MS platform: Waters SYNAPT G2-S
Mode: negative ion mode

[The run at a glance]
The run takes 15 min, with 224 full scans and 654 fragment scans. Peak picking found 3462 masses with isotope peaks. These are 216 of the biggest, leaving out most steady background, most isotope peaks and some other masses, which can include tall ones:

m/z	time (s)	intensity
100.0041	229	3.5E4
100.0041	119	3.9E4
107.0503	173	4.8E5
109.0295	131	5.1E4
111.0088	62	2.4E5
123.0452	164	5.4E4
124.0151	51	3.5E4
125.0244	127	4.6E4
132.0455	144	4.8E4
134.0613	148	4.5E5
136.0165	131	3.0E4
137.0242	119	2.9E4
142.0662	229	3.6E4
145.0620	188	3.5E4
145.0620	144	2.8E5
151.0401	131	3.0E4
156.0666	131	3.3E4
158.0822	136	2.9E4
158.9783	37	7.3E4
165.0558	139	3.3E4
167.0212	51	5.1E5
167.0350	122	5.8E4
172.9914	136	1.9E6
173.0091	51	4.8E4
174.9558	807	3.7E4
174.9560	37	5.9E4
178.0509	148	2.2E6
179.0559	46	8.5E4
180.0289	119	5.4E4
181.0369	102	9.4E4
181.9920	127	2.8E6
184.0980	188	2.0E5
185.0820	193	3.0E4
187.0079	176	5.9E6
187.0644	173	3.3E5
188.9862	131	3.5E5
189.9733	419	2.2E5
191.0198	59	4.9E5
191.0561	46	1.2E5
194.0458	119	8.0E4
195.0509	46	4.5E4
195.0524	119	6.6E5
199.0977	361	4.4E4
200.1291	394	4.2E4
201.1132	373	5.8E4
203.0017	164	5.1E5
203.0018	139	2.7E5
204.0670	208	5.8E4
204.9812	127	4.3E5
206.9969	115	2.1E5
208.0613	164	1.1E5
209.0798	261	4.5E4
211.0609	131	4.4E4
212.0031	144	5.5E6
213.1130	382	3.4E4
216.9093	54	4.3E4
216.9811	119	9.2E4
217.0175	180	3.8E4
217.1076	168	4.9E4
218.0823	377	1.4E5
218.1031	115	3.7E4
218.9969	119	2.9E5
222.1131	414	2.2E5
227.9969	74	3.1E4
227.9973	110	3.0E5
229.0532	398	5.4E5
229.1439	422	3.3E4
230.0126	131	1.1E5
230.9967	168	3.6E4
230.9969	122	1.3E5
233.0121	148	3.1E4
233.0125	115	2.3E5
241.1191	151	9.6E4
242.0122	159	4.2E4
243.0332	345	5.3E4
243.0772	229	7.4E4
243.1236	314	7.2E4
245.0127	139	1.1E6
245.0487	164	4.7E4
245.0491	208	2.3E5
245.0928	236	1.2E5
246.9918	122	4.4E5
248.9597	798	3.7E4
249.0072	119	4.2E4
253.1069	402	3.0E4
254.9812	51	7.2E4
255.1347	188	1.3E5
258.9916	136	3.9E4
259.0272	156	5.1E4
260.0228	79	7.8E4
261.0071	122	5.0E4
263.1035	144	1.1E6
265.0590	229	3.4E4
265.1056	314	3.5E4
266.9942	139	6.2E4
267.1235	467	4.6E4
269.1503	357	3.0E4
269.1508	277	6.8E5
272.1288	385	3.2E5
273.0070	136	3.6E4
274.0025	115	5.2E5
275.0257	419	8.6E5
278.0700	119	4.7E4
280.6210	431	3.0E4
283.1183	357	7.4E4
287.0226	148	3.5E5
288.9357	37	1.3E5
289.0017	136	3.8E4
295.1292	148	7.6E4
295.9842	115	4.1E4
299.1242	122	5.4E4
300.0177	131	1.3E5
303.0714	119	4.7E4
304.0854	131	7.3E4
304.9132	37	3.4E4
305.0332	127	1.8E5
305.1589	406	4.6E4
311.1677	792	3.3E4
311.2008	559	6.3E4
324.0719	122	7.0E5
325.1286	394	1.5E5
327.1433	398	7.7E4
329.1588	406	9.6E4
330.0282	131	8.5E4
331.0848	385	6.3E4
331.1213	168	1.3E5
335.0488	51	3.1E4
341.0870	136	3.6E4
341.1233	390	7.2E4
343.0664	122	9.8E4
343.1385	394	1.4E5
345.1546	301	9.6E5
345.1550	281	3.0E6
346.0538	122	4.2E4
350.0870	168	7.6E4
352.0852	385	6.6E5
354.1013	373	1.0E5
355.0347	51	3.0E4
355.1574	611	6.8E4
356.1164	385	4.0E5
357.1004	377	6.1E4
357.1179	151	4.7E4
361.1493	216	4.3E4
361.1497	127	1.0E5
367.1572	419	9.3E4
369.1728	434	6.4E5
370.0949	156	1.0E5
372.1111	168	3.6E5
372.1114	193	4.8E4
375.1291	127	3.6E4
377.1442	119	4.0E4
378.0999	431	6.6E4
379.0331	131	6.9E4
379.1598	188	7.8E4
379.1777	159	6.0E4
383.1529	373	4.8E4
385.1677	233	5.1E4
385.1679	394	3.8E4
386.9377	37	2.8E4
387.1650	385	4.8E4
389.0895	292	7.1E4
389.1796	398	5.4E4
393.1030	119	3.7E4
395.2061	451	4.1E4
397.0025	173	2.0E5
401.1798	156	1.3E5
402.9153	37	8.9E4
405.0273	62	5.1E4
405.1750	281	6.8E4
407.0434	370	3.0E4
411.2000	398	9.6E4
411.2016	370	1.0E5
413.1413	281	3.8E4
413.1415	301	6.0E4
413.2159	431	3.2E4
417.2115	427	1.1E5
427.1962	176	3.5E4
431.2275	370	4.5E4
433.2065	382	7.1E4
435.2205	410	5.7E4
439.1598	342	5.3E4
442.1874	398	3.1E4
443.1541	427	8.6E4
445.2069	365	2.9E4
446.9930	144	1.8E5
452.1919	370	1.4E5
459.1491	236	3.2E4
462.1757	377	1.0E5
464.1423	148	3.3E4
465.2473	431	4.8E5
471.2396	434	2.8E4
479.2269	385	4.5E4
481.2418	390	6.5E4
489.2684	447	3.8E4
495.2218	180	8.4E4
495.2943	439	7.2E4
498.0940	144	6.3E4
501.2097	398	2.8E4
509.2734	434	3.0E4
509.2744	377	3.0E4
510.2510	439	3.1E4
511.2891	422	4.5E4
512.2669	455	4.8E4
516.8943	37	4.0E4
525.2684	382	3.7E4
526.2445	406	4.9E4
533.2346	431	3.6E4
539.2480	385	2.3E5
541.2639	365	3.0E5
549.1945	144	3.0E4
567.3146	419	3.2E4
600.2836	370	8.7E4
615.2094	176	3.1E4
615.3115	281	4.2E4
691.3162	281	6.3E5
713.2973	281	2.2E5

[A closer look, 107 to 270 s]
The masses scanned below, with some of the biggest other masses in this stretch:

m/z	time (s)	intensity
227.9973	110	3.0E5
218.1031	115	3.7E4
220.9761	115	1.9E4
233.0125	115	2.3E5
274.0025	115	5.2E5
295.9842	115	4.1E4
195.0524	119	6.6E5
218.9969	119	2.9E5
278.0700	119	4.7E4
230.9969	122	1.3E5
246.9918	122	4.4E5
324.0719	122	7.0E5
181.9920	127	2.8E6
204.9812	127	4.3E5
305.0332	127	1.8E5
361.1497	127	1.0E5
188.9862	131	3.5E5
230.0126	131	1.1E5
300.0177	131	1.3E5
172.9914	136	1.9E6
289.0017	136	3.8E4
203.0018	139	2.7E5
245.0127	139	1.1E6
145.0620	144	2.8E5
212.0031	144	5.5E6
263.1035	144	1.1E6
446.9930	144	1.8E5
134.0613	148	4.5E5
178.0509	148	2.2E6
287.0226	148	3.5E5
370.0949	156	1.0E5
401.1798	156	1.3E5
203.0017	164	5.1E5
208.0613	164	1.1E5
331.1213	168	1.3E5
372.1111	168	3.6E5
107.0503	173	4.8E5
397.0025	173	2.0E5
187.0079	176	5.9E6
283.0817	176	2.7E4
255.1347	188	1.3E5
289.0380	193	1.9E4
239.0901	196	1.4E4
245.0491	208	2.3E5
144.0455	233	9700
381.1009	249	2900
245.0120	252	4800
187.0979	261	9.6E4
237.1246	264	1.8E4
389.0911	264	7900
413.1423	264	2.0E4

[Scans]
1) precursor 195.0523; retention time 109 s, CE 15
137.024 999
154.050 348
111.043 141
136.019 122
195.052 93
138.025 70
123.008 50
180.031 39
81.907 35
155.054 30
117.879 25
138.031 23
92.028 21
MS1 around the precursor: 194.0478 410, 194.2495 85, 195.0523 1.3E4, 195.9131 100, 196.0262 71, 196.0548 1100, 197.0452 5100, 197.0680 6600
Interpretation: C7H7N4O3-; most likely C7H8N4O3 as [M-H]-. No structure assigned.

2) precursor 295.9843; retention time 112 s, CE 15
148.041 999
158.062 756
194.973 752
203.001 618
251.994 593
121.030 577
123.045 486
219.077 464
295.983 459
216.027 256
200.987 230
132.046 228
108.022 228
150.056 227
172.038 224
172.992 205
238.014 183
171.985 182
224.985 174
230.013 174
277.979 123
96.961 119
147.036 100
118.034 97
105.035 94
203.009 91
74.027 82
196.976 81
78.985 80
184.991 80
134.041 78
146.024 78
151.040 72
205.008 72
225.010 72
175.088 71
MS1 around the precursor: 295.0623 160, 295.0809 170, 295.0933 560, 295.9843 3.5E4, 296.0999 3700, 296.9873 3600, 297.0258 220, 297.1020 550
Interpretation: C9H7NNaO7S-; most likely C9H9NO7S as [M+Na-2H]-. No structure assigned. Another ion of the same compound would help confirm this. (p = 0.91).
Assigned peaks: 78.985 = CH3O2S-; 96.961 = HO4S- loss of C9H6NNaO3; 105.035 = C7H5O- loss of C2H2NNaO6S; 121.030 = C7H5O2- loss of C2H2NNaO5S; 123.045 = C7H7O2- loss of C2NNaO5S; 132.046 = C8H6NO- loss of CHNaO6S; 148.041 = C8H6NO2- loss of CHNaO5S; 151.040 = C8H7O3- loss of CNNaO4S; 172.038 = C8H7NNaO2- loss of CO5S; 172.992 = C6H5O4S- loss of C3H2NNaO3; 194.973 = C6H4NaO4S- loss of C3H3NO3; 200.987 = C7H5O5S- loss of C2H2NNaO2; 203.001 = C7H7O5S- loss of C2NNaO2; 216.027 = C9H7NNaO4- loss of SO3; 251.994 = C8H7NNaO5S- loss of CO2; 295.983 = precursor

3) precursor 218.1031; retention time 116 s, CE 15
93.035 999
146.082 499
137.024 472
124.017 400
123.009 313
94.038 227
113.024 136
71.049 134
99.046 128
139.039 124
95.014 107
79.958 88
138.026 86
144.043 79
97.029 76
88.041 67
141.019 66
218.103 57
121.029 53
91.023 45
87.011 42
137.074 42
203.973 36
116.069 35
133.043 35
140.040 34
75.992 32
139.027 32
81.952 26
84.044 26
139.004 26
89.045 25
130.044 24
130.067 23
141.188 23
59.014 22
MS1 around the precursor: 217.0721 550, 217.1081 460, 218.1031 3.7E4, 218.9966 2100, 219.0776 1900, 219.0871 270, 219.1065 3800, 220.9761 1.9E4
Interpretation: [M-H]- of C9H17NO5; best candidate, uncertain: pantothenic acid, CC(C)(CO)C(O)C(=O)NCCC(=O)O. (p = 0.70).
Ranked candidates for C9H17NO5 [M-H]-: pantothenic acid, CC(C)(CO)C(O)C(=O)NCCC(=O)O 70%; something else 30%
Assigned peaks: 88.041 = C3H6NO2- loss of C6H10O3; 93.035 = C6H5O-; 95.014 = C5H3O2-; 97.029 = C5H5O2- loss of C4H11NO3; 99.046 = C5H7O2- loss of C4H9NO3; 113.024 = C5H5O3- loss of C4H11NO2; 121.029 = C7H5O2-; 137.024 = C7H5O3-; 139.039 = C7H7O3-; 141.019 = C6H5O4-; 146.082 = C6H12NO3- loss of C3H4O2; 218.103 = precursor

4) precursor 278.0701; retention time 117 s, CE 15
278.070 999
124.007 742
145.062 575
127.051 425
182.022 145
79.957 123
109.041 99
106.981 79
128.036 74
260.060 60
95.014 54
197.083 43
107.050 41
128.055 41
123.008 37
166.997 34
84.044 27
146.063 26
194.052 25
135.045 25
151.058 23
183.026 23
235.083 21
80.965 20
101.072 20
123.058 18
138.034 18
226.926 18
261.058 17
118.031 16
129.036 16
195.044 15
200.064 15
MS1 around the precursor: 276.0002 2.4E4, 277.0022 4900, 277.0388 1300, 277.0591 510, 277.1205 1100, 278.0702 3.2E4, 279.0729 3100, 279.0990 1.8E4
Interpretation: Composition C10H16NO6S-; not identified further. A better scan would help confirm this.

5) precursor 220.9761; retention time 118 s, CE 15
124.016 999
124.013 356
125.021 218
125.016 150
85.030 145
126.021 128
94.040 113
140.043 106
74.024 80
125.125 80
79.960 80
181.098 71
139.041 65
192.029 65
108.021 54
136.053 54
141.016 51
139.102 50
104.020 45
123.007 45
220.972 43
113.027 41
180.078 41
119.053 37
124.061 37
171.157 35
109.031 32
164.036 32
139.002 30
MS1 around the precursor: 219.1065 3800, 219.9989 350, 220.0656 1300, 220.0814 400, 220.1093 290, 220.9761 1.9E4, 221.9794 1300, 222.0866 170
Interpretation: Ion formula probably C6H5O7S-. This spectrum alone may not be enough to confirm it. (p = 0.77).
Assigned peaks: 85.030 = C4H5O2- loss of C2O5S

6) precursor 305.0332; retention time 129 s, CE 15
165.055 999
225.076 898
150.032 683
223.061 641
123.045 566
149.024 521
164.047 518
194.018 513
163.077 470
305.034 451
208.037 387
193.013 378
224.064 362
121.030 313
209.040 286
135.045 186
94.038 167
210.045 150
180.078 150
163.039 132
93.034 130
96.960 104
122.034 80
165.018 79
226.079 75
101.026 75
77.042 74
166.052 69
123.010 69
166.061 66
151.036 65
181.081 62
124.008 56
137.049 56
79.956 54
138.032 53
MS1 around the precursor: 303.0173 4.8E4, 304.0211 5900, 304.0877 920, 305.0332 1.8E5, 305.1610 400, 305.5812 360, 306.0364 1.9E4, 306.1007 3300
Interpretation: C11H13O8S-; most likely C11H14O8S as [M-H]-. No structure assigned. (p = 0.94).
Assigned peaks: 93.034 = C6H5O-; 96.960 = HO4S-; 121.030 = C7H5O2- loss of C4H8O6S; 123.045 = C7H7O2- loss of C4H6O6S; 135.045 = C8H7O2- loss of C3H6O6S; 149.024 = C8H5O3- loss of C3H8O5S; 163.039 = C9H7O3- loss of C2H6O5S; 163.077 = C10H11O2- loss of CH2O6S; 165.018 = C8H5O4- loss of C3H8O4S; 165.055 = C9H9O3- loss of C2H4O5S; 193.013 = C9H5O5-; 223.061 = C11H11O5- loss of H2O3S; 225.076 = C11H13O5- loss of SO3; 305.034 = precursor

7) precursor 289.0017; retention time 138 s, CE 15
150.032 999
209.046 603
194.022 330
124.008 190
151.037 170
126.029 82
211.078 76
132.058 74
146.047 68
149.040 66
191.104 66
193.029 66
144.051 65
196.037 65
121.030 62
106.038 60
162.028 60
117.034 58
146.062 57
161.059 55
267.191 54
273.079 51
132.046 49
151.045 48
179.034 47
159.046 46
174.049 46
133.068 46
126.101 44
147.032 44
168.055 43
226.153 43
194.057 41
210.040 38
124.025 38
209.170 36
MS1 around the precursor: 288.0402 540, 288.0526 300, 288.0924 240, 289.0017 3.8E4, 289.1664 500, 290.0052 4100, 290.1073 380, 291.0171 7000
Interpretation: Ion formula probably C10H9O8S-. (p = 0.85).
Assigned peaks: 117.034 = C8H5O- loss of C2H4O7S; 121.030 = C7H5O2- loss of C3H4O6S; 179.034 = C9H7O4- loss of CH2O4S; 209.046 = C10H9O5- loss of SO3

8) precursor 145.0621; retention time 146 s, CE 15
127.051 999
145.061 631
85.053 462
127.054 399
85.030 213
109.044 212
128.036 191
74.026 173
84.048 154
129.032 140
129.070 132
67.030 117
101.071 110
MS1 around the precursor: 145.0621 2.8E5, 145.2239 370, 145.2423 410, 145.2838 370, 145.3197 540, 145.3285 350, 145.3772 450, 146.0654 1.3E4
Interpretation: C5H9N2O3-; most likely C5H10N2O3 as [M-H]-. No structure assigned. (p = 0.93).
Ranked candidates for C5H10N2O3 [M-H]-: Glutamine, NC(=O)CCC(N)C(=O)O 44%; Ala-gly, CC(N)C(=O)NCC(=O)O 8%; something else 48%
Assigned peaks: 67.030 = C3H3N2- loss of C2H6O3; 74.026 = C2H4NO2- loss of C3H5NO; 85.030 = C4H5O2- loss of CH4N2O; 127.051 = C5H7N2O2- loss of H2O; 128.036 = C5H6NO3- loss of NH3; 145.061 = precursor

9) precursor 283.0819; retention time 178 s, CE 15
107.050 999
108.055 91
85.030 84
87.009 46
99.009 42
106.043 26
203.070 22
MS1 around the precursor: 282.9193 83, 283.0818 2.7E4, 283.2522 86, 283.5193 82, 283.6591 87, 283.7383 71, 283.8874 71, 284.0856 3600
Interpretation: C13H16O7, [M-H]-: P-cresol glucuronide or an isomer (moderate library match). Cc1ccc(OC2OC(C(=O)O)C(O)C(O)C2O)cc1.
Assigned peaks: 85.030 = C4H5O2- loss of C9H10O5; 87.009 = C3H3O3- loss of C10H12O4; 99.009 = C4H3O3- loss of C9H12O4; 107.050 = C7H7O- loss of C6H8O6

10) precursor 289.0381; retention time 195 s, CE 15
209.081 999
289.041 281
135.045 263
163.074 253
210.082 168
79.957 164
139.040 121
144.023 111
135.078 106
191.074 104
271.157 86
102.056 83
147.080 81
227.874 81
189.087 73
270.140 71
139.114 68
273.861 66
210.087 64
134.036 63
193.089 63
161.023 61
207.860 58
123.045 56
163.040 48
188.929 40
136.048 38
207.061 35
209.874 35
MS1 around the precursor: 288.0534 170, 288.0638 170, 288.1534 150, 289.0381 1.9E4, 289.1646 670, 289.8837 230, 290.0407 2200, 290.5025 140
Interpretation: C11H13O7S-; most likely C11H14O7S as [M-H]-. No structure assigned. (p = 0.81).
Assigned peaks: 123.045 = C7H7O2- loss of C4H6O5S; 135.045 = C8H7O2- loss of C3H6O5S; 139.040 = C7H7O3- loss of C4H6O4S; 161.023 = C9H5O3-; 163.040 = C9H7O3- loss of C2H6O4S; 193.089 = C11H13O3- loss of O4S; 209.081 = C11H13O4- loss of SO3; 289.041 = precursor

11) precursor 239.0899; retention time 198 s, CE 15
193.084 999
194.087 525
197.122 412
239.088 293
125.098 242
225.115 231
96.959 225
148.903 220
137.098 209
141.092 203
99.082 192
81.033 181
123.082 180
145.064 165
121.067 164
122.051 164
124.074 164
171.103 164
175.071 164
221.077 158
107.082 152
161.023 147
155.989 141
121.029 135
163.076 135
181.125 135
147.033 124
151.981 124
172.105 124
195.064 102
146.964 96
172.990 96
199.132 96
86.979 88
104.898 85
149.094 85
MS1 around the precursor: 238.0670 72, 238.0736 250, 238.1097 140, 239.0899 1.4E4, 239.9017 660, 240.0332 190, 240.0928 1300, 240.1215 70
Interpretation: Composition C10H16NaO5-; not identified further. Another ion of the same compound would help confirm this. (p = 0.96).
Assigned peaks: 81.033 = C3H6NaO- loss of C7H10O4; 99.082 = C6H11O- loss of C4H5NaO4; 121.029 = C7H5O2-; 121.067 = C8H9O-; 123.082 = C8H11O- loss of C2H5NaO4; 125.098 = C8H13O- loss of C2H3NaO4; 137.098 = C9H13O- loss of CH3NaO4; 141.092 = C8H13O2- loss of C2H3NaO3; 145.064 = C8H10NaO- loss of C2H6O4; 149.094 = C8H14NaO- loss of C2H2O4; 163.076 = C10H11O2-; 171.103 = C9H15O3- loss of CHNaO2; 193.084 = C9H14NaO3- loss of CH2O2; 195.064 = C8H12NaO4- loss of C2H4O; 239.088 = precursor

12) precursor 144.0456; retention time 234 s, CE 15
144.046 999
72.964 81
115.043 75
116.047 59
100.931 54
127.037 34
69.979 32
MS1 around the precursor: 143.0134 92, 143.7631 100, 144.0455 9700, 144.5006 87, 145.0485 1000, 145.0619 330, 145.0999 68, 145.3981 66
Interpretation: Ion formula probably C9H6NO-.

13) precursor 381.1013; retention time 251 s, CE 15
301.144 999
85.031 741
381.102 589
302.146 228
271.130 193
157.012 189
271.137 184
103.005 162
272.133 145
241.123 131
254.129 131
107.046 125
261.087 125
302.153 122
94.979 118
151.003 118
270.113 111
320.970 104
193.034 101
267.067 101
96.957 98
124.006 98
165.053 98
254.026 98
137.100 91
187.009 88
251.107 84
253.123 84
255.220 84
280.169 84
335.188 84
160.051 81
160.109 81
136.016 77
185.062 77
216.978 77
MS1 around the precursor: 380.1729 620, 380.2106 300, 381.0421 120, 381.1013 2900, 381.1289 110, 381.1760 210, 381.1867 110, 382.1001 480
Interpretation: Neutral losses: SO3 to 301.144.

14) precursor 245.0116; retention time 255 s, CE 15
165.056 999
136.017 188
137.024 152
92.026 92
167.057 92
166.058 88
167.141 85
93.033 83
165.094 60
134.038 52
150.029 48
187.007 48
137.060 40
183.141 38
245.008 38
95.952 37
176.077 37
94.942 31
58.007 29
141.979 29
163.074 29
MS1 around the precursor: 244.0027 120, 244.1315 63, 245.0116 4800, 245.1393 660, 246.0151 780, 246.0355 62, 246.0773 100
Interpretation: C9H9O6S-; most likely C9H10O6S as [M-H]-. No structure assigned. A better scan would help confirm this. (p = 0.93).
Ranked candidates for C9H10O6S [M-H]-: ethyl 4-hydroxybenzoate sulfate, CCOC(=O)c1ccc(OS(=O)(=O)O)cc1 46%; something else 54%
Assigned peaks: 93.033 = C6H5O- loss of C3H4O5S; 137.024 = C7H5O3- loss of C2H4O3S; 137.060 = C8H9O2- loss of CO4S; 165.056 = C9H9O3- loss of SO3; 187.007 = C7H7O4S- loss of C2H2O2

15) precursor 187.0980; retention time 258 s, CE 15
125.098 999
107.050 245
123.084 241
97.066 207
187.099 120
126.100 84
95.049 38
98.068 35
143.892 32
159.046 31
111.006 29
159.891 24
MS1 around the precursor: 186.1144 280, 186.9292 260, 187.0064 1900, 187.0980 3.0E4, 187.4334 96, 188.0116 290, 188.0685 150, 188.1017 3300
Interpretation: C9H15O4-; most likely C9H16O4 as [M-H]-. No structure assigned. A better scan would help confirm this. (p = 0.87).
Ranked candidates for C9H16O4 [M-H]-: Azelaic acid, O=C(O)CCCCCCCC(=O)O 31%; something else 69%
Assigned peaks: 97.066 = C6H9O- loss of C3H6O3; 107.050 = C7H7O-; 125.098 = C8H13O- loss of CH2O3; 187.099 = precursor

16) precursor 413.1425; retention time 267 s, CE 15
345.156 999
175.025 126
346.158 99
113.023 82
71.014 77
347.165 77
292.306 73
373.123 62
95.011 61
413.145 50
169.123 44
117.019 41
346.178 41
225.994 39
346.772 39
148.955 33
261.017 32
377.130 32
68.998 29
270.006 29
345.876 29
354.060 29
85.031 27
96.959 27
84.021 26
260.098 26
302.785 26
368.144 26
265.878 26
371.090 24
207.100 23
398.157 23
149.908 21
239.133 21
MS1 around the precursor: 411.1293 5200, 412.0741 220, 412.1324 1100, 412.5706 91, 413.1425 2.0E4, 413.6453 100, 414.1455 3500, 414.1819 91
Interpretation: C17H26NaO10-; most likely C16H26O8 as [M-H+HCOONa]-. No structure assigned. Another ion of the same compound would help confirm this. (p = 0.88).
Assigned peaks: 71.014 = C3H3O2-; 95.011 = C3H4NaO2-; 117.019 = C4H5O4-; 169.123 = C10H17O2-; 175.025 = C6H7O6-; 413.145 = precursor

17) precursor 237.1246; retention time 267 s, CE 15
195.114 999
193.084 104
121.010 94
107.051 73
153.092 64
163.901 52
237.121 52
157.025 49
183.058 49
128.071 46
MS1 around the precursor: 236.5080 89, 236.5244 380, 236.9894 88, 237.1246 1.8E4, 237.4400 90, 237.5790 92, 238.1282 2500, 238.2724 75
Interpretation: C12H17N2O3-; most likely C12H18N2O3 as [M-H]-. No structure assigned. A better scan would help confirm this. (p = 0.76).
Ranked candidates for C12H18N2O3 [M-H]-: CC(=O)NC(CCCCn1cccc1)C(=O)O (in silico) 14%; something else 86%
Assigned peaks: 107.051 = C7H7O- loss of C5H10N2O2; 128.071 = C6H10NO2- loss of C6H7NO; 153.092 = C9H13O2- loss of C3H4N2O; 195.114 = C10H15N2O2- loss of C2H2O

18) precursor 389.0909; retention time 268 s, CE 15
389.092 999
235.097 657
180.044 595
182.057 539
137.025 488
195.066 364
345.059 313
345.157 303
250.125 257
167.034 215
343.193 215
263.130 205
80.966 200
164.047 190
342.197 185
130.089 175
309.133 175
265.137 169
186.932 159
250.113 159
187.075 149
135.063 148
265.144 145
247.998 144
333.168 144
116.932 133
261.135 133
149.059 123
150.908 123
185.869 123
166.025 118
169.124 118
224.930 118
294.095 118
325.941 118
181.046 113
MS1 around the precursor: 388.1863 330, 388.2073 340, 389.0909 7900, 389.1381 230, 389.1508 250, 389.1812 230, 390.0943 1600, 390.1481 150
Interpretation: Neutral losses: SO3 to 309.133.

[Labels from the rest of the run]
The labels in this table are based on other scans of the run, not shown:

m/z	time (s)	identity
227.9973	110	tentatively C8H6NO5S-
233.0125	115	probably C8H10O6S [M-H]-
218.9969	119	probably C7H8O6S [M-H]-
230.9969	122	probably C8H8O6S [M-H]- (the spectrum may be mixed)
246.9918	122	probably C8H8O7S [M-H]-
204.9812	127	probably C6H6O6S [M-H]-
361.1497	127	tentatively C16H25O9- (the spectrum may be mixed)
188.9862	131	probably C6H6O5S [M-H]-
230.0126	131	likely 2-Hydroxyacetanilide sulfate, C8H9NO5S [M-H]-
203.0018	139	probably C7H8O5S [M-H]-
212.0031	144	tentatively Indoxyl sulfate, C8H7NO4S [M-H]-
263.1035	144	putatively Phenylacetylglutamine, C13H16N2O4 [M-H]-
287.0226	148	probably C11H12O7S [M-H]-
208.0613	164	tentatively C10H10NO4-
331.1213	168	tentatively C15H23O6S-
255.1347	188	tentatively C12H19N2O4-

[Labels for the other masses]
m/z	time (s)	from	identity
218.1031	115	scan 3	tentatively pantothenic acid, C9H17NO5 [M-H]-
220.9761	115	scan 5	tentatively C6H5O7S-
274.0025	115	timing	probably [M+HCOO]- of the molecule that gives 227.9973 (tentatively C8H7NO5S)
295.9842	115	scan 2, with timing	probably [M-H+HCOONa]- of the molecule that gives 227.9973 (tentatively C8H7NO5S)
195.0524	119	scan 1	probably C7H8N4O3 [M-H]-
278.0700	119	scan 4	probably C10H16NO6S-
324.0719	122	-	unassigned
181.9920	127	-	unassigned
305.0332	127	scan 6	probably C11H14O8S [M-H]-
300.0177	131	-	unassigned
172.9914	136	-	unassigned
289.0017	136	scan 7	tentatively C10H9O8S-
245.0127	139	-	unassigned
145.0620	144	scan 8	probably C5H10N2O3 [M-H]-
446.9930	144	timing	probably [2M+Na-2H]- of the molecule that gives 212.0031 (tentatively Indoxyl sulfate)
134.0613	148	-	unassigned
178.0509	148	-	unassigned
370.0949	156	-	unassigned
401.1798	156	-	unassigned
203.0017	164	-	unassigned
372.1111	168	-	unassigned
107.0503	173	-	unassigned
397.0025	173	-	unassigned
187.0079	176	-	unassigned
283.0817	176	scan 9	tentatively P-cresol glucuronide or an isomer, C13H16O7 [M-H]-
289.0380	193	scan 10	probably C11H14O7S [M-H]-
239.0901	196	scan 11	probably C10H16NaO5-
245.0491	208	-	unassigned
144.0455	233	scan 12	tentatively C9H6NO-
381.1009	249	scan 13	unassigned
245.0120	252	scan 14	probably C9H10O6S [M-H]-
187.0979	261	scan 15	probably C9H16O4 [M-H]-
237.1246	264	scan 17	probably C12H18N2O3 [M-H]-
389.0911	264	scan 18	unassigned
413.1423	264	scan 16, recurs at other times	probably C16H26O8 [M-H+HCOONa]- (perhaps background, or a peak's tail)

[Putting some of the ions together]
- At 110 s, 3 masses probably come from one molecule, C8H7NO5S: 227.9973 [M-H]-, 274.0025 [M+HCOO]- and 295.9842 [M-H+HCOONa]-.
- At 144 s, 2 masses probably come from one molecule, tentatively Indoxyl sulfate (C8H7NO4S): 212.0031 [M-H]- and 446.9930 [2M+Na-2H]-.